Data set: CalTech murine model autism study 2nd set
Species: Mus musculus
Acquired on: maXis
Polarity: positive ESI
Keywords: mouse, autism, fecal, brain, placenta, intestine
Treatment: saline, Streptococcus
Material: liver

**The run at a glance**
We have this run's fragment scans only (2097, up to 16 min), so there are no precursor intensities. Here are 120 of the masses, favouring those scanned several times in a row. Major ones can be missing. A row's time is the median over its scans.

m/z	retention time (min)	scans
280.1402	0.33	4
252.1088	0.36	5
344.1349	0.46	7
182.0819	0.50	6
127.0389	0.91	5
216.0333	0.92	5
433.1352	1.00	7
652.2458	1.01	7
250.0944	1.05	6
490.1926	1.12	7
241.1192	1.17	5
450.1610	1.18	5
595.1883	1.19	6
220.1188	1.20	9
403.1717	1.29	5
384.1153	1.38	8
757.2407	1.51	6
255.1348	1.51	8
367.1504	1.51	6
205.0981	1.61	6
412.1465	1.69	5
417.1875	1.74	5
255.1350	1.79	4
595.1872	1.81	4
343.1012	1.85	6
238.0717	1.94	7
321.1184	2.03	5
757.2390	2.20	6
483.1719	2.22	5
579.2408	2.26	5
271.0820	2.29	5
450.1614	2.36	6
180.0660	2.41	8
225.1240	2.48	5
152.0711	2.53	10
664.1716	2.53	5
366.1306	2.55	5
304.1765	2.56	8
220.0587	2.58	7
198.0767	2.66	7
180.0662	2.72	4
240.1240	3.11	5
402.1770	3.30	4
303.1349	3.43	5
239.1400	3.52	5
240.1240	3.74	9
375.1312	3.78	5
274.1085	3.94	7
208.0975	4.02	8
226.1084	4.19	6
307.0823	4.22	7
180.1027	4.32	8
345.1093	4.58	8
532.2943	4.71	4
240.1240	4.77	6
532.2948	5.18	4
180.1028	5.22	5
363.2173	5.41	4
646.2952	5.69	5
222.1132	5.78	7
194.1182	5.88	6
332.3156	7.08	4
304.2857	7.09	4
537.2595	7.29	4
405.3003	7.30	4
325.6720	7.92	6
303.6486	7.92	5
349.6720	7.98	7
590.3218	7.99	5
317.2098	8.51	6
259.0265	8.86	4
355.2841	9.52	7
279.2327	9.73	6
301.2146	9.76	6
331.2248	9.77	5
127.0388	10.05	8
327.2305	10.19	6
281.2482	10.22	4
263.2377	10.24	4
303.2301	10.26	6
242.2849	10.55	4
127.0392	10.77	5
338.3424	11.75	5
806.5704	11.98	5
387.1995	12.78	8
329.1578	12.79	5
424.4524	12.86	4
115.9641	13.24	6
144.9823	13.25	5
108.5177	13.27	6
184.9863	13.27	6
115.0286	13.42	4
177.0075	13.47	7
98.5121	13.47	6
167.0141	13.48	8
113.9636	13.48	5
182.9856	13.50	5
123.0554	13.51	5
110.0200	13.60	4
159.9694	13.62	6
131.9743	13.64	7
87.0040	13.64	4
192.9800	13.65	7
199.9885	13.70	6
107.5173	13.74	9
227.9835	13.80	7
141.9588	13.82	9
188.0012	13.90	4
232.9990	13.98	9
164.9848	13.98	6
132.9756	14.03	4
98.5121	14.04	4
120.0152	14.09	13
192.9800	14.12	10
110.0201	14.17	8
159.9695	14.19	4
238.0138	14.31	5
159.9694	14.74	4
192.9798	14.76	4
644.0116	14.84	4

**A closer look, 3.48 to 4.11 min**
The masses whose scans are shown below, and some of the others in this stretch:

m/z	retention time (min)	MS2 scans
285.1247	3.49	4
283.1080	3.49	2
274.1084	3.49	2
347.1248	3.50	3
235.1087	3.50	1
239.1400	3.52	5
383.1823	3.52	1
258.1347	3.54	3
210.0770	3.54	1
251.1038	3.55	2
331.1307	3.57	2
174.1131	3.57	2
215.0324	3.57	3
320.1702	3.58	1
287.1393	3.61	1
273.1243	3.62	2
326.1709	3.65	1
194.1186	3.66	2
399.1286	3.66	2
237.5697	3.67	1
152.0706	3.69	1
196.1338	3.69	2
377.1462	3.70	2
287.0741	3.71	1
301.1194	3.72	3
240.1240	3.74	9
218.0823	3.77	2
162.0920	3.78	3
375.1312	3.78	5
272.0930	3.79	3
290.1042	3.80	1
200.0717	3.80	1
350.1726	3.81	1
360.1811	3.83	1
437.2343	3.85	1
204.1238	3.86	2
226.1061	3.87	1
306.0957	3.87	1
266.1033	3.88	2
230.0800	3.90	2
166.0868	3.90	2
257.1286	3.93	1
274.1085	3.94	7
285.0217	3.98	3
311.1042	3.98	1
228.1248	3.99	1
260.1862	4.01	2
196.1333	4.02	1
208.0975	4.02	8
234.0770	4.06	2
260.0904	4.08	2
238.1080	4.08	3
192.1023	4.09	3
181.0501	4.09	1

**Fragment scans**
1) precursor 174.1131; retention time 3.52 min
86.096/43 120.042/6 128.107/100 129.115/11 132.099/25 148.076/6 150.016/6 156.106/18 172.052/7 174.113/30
Ion C8H16NO3+, likely [M+H]+ of C8H15NO3; structure open. This scan alone may not settle the call.
Assigned peaks:
  m/z 174.113 precursor
  m/z 128.107 C7H14NO+ (CH2O2 lost)
  m/z 86.096 C5H12N+ (C3H4O3 lost)
Structure candidates for C8H15NO3 [M+H]+, most likely first:
  N-acetyl-l-leucine, CC(=O)NC(CC(C)C)C(=O)O, p=42%
  N-Acetyl-allo-isoleucine, CCC(C)C(NC(C)=O)C(=O)O, p=8%
  N-acetyl-d-norleucine, CCCCC(NC(C)=O)C(=O)O, p=3%
  not listed, p=47%

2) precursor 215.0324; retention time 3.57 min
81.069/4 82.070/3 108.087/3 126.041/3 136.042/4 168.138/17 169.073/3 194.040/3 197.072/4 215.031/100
Ion formula C10H8NaO4+; adduct and structure open. This ion alone may not settle the call.

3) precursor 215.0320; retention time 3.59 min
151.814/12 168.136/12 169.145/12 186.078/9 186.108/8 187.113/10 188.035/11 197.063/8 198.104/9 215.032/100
Tentative composition C10H8NaO4+. This ion alone may not settle the call.

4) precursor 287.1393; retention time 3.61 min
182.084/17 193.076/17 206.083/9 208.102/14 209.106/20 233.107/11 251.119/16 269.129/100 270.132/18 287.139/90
Ion C16H19N2O3+, likely [M+H]+ of C16H18N2O3; structure open. Class: Harmala alkaloids.
Assigned peaks:
  m/z 287.139 precursor
  m/z 269.129 C16H17N2O2+ (H2O lost)
  m/z 251.119 C16H15N2O+ (2 H2O lost)
  m/z 233.107 C16H13N2+ (3 H2O lost)
  m/z 209.106 C14H13N2+ (C2H6O3 lost)
  m/z 206.083 C11H12NO3+ (C5H7N lost)
  m/z 193.076 C13H9N2+
  m/z 182.084 C12H10N2+•
Structure candidates for C16H18N2O3 [M+H]+, most likely first:
  5-(9H-pyrido[3,4-b]indol-1-yl)pentane-1,2,5-triol, OCC(O)CCC(O)c1nccc2c1[nH]c1ccccc12 (in silico), p=8%
  OCC(O)C(O)CCc1nccc2c1[nH]c1ccccc12 (in silico), p=5%
  not listed, p=87%

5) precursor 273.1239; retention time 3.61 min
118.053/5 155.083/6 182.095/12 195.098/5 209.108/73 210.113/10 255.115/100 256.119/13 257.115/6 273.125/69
Ion C15H17N2O3+, likely [M+H]+ of C15H16N2O3; structure open. Class: Carboxylic acids and derivatives.
Assigned peaks:
  m/z 273.125 precursor
  m/z 255.115 C15H15N2O2+ (H2O lost)
  m/z 209.108 C14H13N2+ (CH2O2 + H2O lost)
  m/z 182.095 C10H14O3+•
  m/z 155.083 C7H11N2O2+

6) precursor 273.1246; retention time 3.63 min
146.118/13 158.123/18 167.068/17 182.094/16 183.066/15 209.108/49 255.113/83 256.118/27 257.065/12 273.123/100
Ion formula C15H17N2O3+; adduct and structure open. This scan alone may not settle the call.

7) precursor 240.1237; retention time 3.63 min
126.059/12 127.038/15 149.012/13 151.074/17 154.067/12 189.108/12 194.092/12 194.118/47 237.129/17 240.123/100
Ion C12H18NO4+, likely [M+H]+ of C12H17NO4; structure open.

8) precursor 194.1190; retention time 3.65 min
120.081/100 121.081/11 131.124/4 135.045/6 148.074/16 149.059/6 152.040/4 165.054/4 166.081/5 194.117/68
Ion C11H16NO2+, likely [M+H]+ of C11H15NO2; structure open. This scan alone may not settle the call.
Assigned peaks:
  m/z 194.117 precursor
  m/z 135.045 C8H7O2+ (C3H9N lost)
  m/z 120.081 C8H10N+ (C3H6O2 lost)
Structure candidates for C11H15NO2 [M+H]+, most likely first:
  Ethyl L-phenylalanate, CCOC(=O)C(N)Cc1ccccc1, p=21%
  not listed, p=79%

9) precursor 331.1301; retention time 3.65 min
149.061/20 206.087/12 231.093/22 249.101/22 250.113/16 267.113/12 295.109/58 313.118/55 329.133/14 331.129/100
Tentative composition C17H19N2O5+.
Assigned peaks:
  m/z 331.129 precursor
  m/z 313.118 C17H17N2O4+ (H2O lost)
  m/z 295.109 C17H15N2O3+ (2 H2O lost)
  m/z 267.113 C16H15N2O2+ (CH2O2 + H2O lost)
  m/z 249.101 C16H13N2O+
  m/z 231.093 C16H11N2+
  m/z 149.061 C9H9O2+

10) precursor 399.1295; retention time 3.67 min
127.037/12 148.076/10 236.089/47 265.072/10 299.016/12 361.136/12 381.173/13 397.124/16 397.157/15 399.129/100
Tentative composition C17H20N4NaO6+. This ion alone may not settle the call.

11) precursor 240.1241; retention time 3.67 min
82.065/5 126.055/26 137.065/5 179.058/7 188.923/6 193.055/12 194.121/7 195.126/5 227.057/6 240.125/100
Tentative composition C12H18NO4+.

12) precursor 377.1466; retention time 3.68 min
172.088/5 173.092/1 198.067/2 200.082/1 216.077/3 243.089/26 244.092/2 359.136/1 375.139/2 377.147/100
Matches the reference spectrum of Riboflavin. Formula C17H20N4O6, ion [M+H]+, structure Cc1cc2nc3c(=O)[nH]c(=O)nc-3n(CC(O)C(O)C(O)CO)c2cc1C. (Organoheterocyclic compounds > Pteridines and derivatives).
Assigned peaks:
  m/z 359.136 C17H19N4O5+ (H2O lost)
  m/z 200.082 C11H10N3O+
  m/z 198.067 C11H8N3O+
  m/z 172.088 C10H10N3+

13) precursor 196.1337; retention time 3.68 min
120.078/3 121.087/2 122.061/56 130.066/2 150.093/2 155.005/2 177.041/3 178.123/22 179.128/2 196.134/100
Ion formula C11H18NO2+; adduct and structure open.
Assigned peaks:
  m/z 196.134 precursor
  m/z 178.123 C11H16NO+ (H2O lost)
  m/z 122.061 C7H8NO+ (C4H10O lost)

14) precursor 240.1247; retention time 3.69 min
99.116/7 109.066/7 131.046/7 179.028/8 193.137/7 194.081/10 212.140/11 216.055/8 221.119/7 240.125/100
Tentative composition C12H18NO4+. This scan alone may not settle the call.

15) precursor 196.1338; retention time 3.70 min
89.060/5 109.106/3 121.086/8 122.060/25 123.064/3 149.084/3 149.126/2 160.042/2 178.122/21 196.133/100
Ion formula C11H18NO2+; adduct and structure open.
Assigned peaks:
  m/z 196.133 precursor
  m/z 178.122 C11H16NO+ (H2O lost)
  m/z 149.084 C9H11NO+•
  m/z 122.060 C7H8NO+ (C4H10O lost)

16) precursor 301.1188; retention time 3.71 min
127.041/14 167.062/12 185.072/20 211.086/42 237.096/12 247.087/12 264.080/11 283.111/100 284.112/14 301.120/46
Ion C16H17N2O4+, likely [M+H]+ of C16H16N2O4; structure open.
Assigned peaks:
  m/z 301.120 precursor
  m/z 283.111 C16H15N2O3+ (H2O lost)
  m/z 247.087 C16H11N2O+ (3 H2O lost)
  m/z 211.086 C13H11N2O+ (C3H6O3 lost)
  m/z 185.072 C11H9N2O+
  m/z 167.062 C11H7N2+
Structure candidates for C16H16N2O4 [M+H]+, most likely first:
  NPPB, O=C(O)c1cc([N+](=O)[O-])ccc1NCCCc1ccccc1, p=25%
  3,4,5-trihydroxy-1-(9H-pyrido[3,4-b]indol-1-yl)pentan-1-one, O=C(CC(O)C(O)CO)c1nccc2c1[nH]c1ccccc12, p=5%
  not listed, p=70%

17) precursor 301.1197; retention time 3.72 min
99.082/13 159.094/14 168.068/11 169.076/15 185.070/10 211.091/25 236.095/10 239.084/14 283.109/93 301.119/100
Tentative composition C16H17N2O4+.
Assigned peaks:
  m/z 301.119 precursor
  m/z 283.109 C16H15N2O3+ (H2O lost)
  m/z 239.084 C14H11N2O2+ (C2H6O2 lost)
  m/z 236.095 C15H12N2O+•
  m/z 185.070 C11H9N2O+
  m/z 169.076 C11H9N2+
  m/z 168.068 C11H8N2+•
  m/z 99.082 C6H11O+
Structure candidates for C16H16N2O4 [M+H]+, most likely first:
  3,4,5-trihydroxy-1-(9H-pyrido[3,4-b]indol-1-yl)pentan-1-one, O=C(CC(O)C(O)CO)c1nccc2c1[nH]c1ccccc12, p=14%
  not listed, p=86%

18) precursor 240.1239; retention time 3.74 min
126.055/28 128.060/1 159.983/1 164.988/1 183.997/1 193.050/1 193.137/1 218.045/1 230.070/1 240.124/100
Tentative composition C12H18NO4+.
Assigned peaks:
  m/z 240.124 precursor
  m/z 126.055 C6H8NO2+

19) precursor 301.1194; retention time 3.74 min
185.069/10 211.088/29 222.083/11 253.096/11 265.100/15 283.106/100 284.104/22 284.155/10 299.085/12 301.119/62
Ion C16H17N2O4+, likely [M+H]+ of C16H16N2O4; structure open.
Assigned peaks:
  m/z 301.119 precursor
  m/z 283.106 C16H15N2O3+ (H2O lost)
  m/z 265.100 C16H13N2O2+ (2 H2O lost)
  m/z 253.096 C15H13N2O2+ (CH4O2 lost)
  m/z 211.088 C13H11N2O+ (C3H6O3 lost)
Structure candidates for C16H16N2O4 [M+H]+, most likely first:
  3,4,5-trihydroxy-1-(9H-pyrido[3,4-b]indol-1-yl)pentan-1-one, O=C(CC(O)C(O)CO)c1nccc2c1[nH]c1ccccc12, p=29%
  not listed, p=71%

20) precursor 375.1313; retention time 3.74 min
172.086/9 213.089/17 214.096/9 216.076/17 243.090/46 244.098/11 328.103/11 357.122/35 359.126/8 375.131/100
Tentative composition C17H19N4O6+.
Assigned peaks:
  m/z 375.131 precursor
  m/z 357.122 C17H17N4O5+ (H2O lost)
  m/z 244.098 C14H14NO3+
  m/z 216.076 C11H10N3O2+
  m/z 214.096 C12H12N3O+
  m/z 213.089 C9H13N2O4+
  m/z 172.086 C10H10N3+
Structure candidates for C17H18N4O6 [M+H]+, most likely first:
  Vitamin B2 aldehyde, Cc1cc2nc3c(=O)[nH]c(=O)nc-3n(CC(O)C(O)C(O)C=O)c2cc1C, p=20%
  1-(a-ribofuranosyl)-lumichrome, Cc1cc2nc3c(=O)[nH]c(=O)n(C4OC(CO)C(O)C4O)c3nc2cc1C, p=7%
  Cc1cc2nc3c(=O)[nH]c(=O)nc-3n(CC(O)C(O)C(=O)CO)c2cc1C, p=4%
  not listed, p=69%

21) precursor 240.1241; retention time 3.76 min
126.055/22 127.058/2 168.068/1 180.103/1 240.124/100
Tentative composition C12H18NO4+. This scan alone may not settle the call.
Assigned peaks:
  m/z 240.124 precursor
  m/z 126.055 C6H8NO2+

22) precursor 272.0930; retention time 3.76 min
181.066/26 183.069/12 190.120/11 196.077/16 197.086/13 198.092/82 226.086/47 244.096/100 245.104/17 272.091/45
Ion C15H14NO4+, likely [M+H]+ of C15H13NO4; structure open.
Assigned peaks:
  m/z 272.091 precursor
  m/z 244.096 C14H14NO3+ (CO lost)
  m/z 226.086 C14H12NO2+ (CH2O2 lost)
  m/z 198.092 C13H12NO+ (C2H2O3 lost)
  m/z 196.077 C13H10NO+ (C2H4O3 lost)
  m/z 183.069 C12H9NO+•
  m/z 181.066 C13H9O+ (C2H5NO3 lost)

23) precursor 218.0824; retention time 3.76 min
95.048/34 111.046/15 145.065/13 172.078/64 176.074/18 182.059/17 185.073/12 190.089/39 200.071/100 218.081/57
Ion C12H12NO3+, likely [M+H]+ of C12H11NO3; structure open.
Assigned peaks:
  m/z 218.081 precursor
  m/z 200.071 C12H10NO2+ (H2O lost)
  m/z 182.059 C12H8NO+ (2 H2O lost)
  m/z 145.065 C10H9O+ (C2H3NO2 lost)
  m/z 95.048 C6H7O+

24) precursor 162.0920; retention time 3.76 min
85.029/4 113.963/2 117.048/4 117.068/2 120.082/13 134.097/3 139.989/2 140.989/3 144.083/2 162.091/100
Ion C10H12NO+, likely [M+H]+ of C10H11NO; structure open.

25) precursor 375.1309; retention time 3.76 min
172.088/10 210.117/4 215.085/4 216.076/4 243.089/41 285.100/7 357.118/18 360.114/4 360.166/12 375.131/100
Ion C17H19N4O6+, likely [M+H]+ of C17H18N4O6; structure open. Class: Pteridines and derivatives.
Assigned peaks:
  m/z 375.131 precursor
  m/z 357.118 C17H17N4O5+ (H2O lost)
  m/z 243.089 C12H11N4O2+
  m/z 216.076 C11H10N3O2+
Structure candidates for C17H18N4O6 [M+H]+, most likely first:
  Vitamin B2 aldehyde, Cc1cc2nc3c(=O)[nH]c(=O)nc-3n(CC(O)C(O)C(O)C=O)c2cc1C, p=19%
  Cc1cc2nc3c(=O)[nH]c(=O)nc-3n(CC(O)C(O)C(=O)CO)c2cc1C, p=17%
  1-(a-ribofuranosyl)-lumichrome, Cc1cc2nc3c(=O)[nH]c(=O)n(C4OC(CO)C(O)C4O)c3nc2cc1C, p=8%
  not listed, p=56%

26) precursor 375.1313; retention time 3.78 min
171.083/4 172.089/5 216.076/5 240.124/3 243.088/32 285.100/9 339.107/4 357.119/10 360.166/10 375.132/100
Tentative composition C17H19N4O6+. Class: Pteridines and derivatives.
Assigned peaks:
  m/z 375.132 precursor
  m/z 357.119 C17H17N4O5+ (H2O lost)
  m/z 285.100 C14H13N4O3+ (C3H6O3 lost)
  m/z 243.088 C12H11N4O2+
  m/z 216.076 C11H10N3O2+
Structure candidates for C17H18N4O6 [M+H]+, most likely first:
  Vitamin B2 aldehyde, Cc1cc2nc3c(=O)[nH]c(=O)nc-3n(CC(O)C(O)C(O)C=O)c2cc1C, p=15%
  Cc1cc2nc3c(=O)[nH]c(=O)nc-3n(CC3OC(O)C(O)C3O)c2cc1C, p=9%
  Cc1cc2nc3c(=O)[nH]c(=O)nc-3n(CC(O)C(O)C(=O)CO)c2cc1C, p=8%
  1-(a-ribofuranosyl)-lumichrome, Cc1cc2nc3c(=O)[nH]c(=O)n(C4OC(CO)C(O)C4O)c3nc2cc1C, p=6%
  not listed, p=62%

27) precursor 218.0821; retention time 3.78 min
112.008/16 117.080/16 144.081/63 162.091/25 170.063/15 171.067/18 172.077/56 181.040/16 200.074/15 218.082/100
Tentative composition C12H12NO3+.

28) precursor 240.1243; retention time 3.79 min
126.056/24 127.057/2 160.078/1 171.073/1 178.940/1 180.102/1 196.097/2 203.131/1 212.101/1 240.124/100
Ion C12H18NO4+, likely [M+H]+ of C12H17NO4; structure open. This scan alone may not settle the call.
Assigned peaks:
  m/z 240.124 precursor
  m/z 196.097 C10H14NO3+ (C2H4O lost)
  m/z 180.102 C10H14NO2+ (C2H4O2 lost)
  m/z 126.056 C6H8NO2+

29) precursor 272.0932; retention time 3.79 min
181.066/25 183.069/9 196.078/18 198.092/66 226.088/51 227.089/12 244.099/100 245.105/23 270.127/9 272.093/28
Ion C15H14NO4+, likely [M+H]+ of C15H13NO4; structure open.
Assigned peaks:
  m/z 272.093 precursor
  m/z 244.099 C14H14NO3+ (CO lost)
  m/z 226.088 C14H12NO2+ (CH2O2 lost)
  m/z 198.092 C13H12NO+ (C2H2O3 lost)
  m/z 196.078 C13H10NO+ (C2H4O3 lost)
  m/z 181.066 C13H9O+ (C2H5NO3 lost)

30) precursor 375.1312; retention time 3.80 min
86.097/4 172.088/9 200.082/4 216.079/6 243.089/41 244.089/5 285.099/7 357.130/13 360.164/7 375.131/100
Ion C17H19N4O6+, likely [M+H]+ of C17H18N4O6; structure open. This scan alone may not settle the call.
Assigned peaks:
  m/z 375.131 precursor
  m/z 285.099 C14H13N4O3+ (C3H6O3 lost)
  m/z 244.089 C16H10N3+
  m/z 243.089 C12H11N4O2+
  m/z 200.082 C11H10N3O+
  m/z 172.088 C10H10N3+
  m/z 86.097 C5H12N+
Structure candidates for C17H18N4O6 [M+H]+, most likely first:
  Vitamin B2 aldehyde, Cc1cc2nc3c(=O)[nH]c(=O)nc-3n(CC(O)C(O)C(O)C=O)c2cc1C, p=11%
  1-(a-ribofuranosyl)-lumichrome, Cc1cc2nc3c(=O)[nH]c(=O)n(C4OC(CO)C(O)C4O)c3nc2cc1C, p=9%
  Cc1cc2nc3c(=O)[nH]c(=O)nc-3n(CC3OC(O)C(O)C3O)c2cc1C, p=5%
  not listed, p=75%

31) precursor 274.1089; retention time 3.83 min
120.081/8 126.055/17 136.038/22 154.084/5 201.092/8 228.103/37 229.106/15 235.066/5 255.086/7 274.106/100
Ion C15H16NO4+, likely [M+H]+ of C15H15NO4; structure open.
Assigned peaks:
  m/z 274.106 precursor
  m/z 228.103 C14H14NO2+ (CH2O2 lost)
  m/z 201.092 C13H13O2+ (C2H3NO2 lost)
  m/z 126.055 C6H8NO2+
  m/z 120.081 C8H10N+

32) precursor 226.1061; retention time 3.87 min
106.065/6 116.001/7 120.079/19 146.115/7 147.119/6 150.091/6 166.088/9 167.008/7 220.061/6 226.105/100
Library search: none. Formula: undetermined.

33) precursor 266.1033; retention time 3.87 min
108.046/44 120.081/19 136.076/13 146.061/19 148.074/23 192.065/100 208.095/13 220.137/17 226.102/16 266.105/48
Ion C13H16NO5+, likely [M+H]+ of C13H15NO5; structure open.
Assigned peaks:
  m/z 266.105 precursor
  m/z 192.065 C10H10NO3+ (C3H6O2 lost)
  m/z 146.061 C9H8NO+
  m/z 136.076 C8H10NO+
  m/z 120.081 C8H10N+
Structure candidates for C13H15NO5 [M+H]+, most likely first:
  CCOC(=O)C1COC(=O)c2c(cccc2OC)N1, p=4%
  CCOC(=O)C(=O)c1c(C)c(C(=O)O)n2c1CCC2, p=4%
  CCOC(=O)C(O)C1Nc2cc(C)ccc2OC1=O, p=3%
  not listed, p=89%

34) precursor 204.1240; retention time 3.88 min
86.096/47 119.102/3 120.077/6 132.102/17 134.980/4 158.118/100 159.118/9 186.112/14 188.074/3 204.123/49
Ion formula C9H18NO4+; adduct and structure open. Class: Carboxylic acids and derivatives.
Assigned peaks:
  m/z 204.123 precursor
  m/z 186.112 C9H16NO3+ (H2O lost)
  m/z 158.118 C8H16NO2+ (CH2O2 lost)
  m/z 132.102 C6H14NO2+ (C3H4O2 lost)
  m/z 86.096 C5H12N+

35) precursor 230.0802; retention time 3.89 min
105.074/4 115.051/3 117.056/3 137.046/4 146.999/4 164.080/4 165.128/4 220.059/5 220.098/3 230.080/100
Ion formula C11H13NNaO3+; adduct and structure open. This ion alone may not settle the call.

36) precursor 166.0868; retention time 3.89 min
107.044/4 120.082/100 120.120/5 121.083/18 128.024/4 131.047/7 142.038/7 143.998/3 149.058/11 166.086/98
Ion formula C9H12NO2+; adduct and structure open. Possibly formed in the source.
Assigned peaks:
  m/z 166.086 precursor
  m/z 120.082 C8H10N+ (CH2O2 lost)

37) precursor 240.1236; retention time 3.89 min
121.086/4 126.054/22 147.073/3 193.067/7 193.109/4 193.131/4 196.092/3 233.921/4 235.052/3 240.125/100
Tentative composition C12H18NO4+.

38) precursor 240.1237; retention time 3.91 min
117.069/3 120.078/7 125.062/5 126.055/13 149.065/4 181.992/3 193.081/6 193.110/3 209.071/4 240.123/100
Tentative composition C12H18NO4+. This scan alone may not settle the call.

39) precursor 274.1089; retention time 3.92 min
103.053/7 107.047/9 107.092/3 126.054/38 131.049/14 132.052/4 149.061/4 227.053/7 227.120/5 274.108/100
Tentative composition C15H16NO4+.
Assigned peaks:
  m/z 274.108 precursor
  m/z 149.061 C9H9O2+
  m/z 131.049 C9H7O+
  m/z 126.054 C6H8NO2+

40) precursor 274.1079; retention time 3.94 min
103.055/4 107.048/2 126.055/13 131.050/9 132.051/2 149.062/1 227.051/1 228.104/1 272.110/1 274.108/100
Ion formula C15H16NO4+; adduct and structure open.
Assigned peaks:
  m/z 274.108 precursor
  m/z 228.104 C14H14NO2+ (CH2O2 lost)
  m/z 131.050 C9H7O+
  m/z 126.055 C6H8NO2+
  m/z 107.048 C7H7O+
  m/z 103.055 C8H7+
Structure candidates for C15H15NO4 [M+H]+, most likely first:
  Cc1cc(O)cc(=O)n1C(Cc1ccccc1)C(=O)O, p=18%
  Cc1c(O)c(=O)ccn1C(Cc1ccccc1)C(=O)O, p=16%
  not listed, p=66%

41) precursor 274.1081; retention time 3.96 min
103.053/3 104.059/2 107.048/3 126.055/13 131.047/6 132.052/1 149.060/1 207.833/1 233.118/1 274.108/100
Ion C15H16NO4+, likely [M+H]+ of C15H15NO4; structure open.
Assigned peaks:
  m/z 274.108 precursor
  m/z 149.060 C9H9O2+
  m/z 126.055 C6H8NO2+
  m/z 107.048 C7H7O+
  m/z 103.053 C8H7+

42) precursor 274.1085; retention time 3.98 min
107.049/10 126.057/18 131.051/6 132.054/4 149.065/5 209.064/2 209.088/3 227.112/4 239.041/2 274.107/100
Tentative composition C15H16NO4+.

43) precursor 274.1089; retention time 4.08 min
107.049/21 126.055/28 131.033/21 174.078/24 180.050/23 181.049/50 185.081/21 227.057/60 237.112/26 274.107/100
Tentative composition C15H16NO4+.

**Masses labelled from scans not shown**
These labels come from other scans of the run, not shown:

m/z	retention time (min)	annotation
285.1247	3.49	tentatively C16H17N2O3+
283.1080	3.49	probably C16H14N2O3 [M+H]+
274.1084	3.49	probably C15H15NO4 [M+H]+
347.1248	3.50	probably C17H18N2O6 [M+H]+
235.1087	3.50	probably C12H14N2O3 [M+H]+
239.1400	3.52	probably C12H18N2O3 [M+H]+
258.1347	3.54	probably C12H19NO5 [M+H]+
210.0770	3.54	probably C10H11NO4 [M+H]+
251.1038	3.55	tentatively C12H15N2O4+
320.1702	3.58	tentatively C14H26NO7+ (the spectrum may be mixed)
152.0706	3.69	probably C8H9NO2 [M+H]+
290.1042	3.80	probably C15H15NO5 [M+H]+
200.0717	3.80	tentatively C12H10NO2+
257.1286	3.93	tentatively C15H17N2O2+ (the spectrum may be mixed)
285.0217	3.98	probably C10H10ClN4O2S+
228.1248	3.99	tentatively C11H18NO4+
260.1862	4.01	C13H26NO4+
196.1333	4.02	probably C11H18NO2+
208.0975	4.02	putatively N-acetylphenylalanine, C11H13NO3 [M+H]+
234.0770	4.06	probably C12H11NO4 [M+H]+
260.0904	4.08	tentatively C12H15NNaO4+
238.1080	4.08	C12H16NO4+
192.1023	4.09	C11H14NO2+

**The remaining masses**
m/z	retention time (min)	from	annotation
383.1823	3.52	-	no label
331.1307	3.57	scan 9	tentatively C17H19N2O5+
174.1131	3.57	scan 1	probably C8H15NO3 [M+H]+
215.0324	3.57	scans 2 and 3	probably C10H8NaO4+
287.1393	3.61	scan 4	probably C16H18N2O3 [M+H]+
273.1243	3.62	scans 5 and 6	probably C15H16N2O3 [M+H]+
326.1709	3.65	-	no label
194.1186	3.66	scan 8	probably C11H15NO2 [M+H]+
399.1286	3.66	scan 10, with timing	probably [M+Na]+ of the molecule that gives 377.1462 (putatively Riboflavin)
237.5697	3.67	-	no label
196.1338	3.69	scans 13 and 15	C11H18NO2+
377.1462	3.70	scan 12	putatively Riboflavin, C17H20N4O6 [M+H]+
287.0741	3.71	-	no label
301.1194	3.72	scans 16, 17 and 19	probably C16H16N2O4 [M+H]+
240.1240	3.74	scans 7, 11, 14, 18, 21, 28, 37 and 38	probably C12H17NO4 [M+H]+
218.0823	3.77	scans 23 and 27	probably C12H11NO3 [M+H]+
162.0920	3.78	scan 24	probably C10H11NO [M+H]+
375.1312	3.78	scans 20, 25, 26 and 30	probably C17H18N4O6 [M+H]+
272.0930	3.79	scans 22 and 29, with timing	probably [M+H-H2O]+ of the molecule that gives 290.1042 (C15H15NO5)
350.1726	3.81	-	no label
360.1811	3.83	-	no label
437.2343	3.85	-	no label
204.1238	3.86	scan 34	C9H18NO4+
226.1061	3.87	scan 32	no label
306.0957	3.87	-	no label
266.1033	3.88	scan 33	probably C13H15NO5 [M+H]+
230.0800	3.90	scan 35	probably C11H13NNaO3+
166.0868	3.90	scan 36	C9H12NO2+
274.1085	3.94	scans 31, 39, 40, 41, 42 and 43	probably C15H15NO4 [M+H]+
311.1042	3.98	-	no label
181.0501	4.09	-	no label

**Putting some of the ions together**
- At 3.70 min, 2 masses probably come from one molecule, putatively Riboflavin (C17H20N4O6): 377.1462 [M+H]+ and 399.1286 [M+Na]+.
- At 3.80 min, 2 masses probably come from one molecule, C15H15NO5: 290.1042 [M+H]+ and 272.0930 [M+H-H2O]+.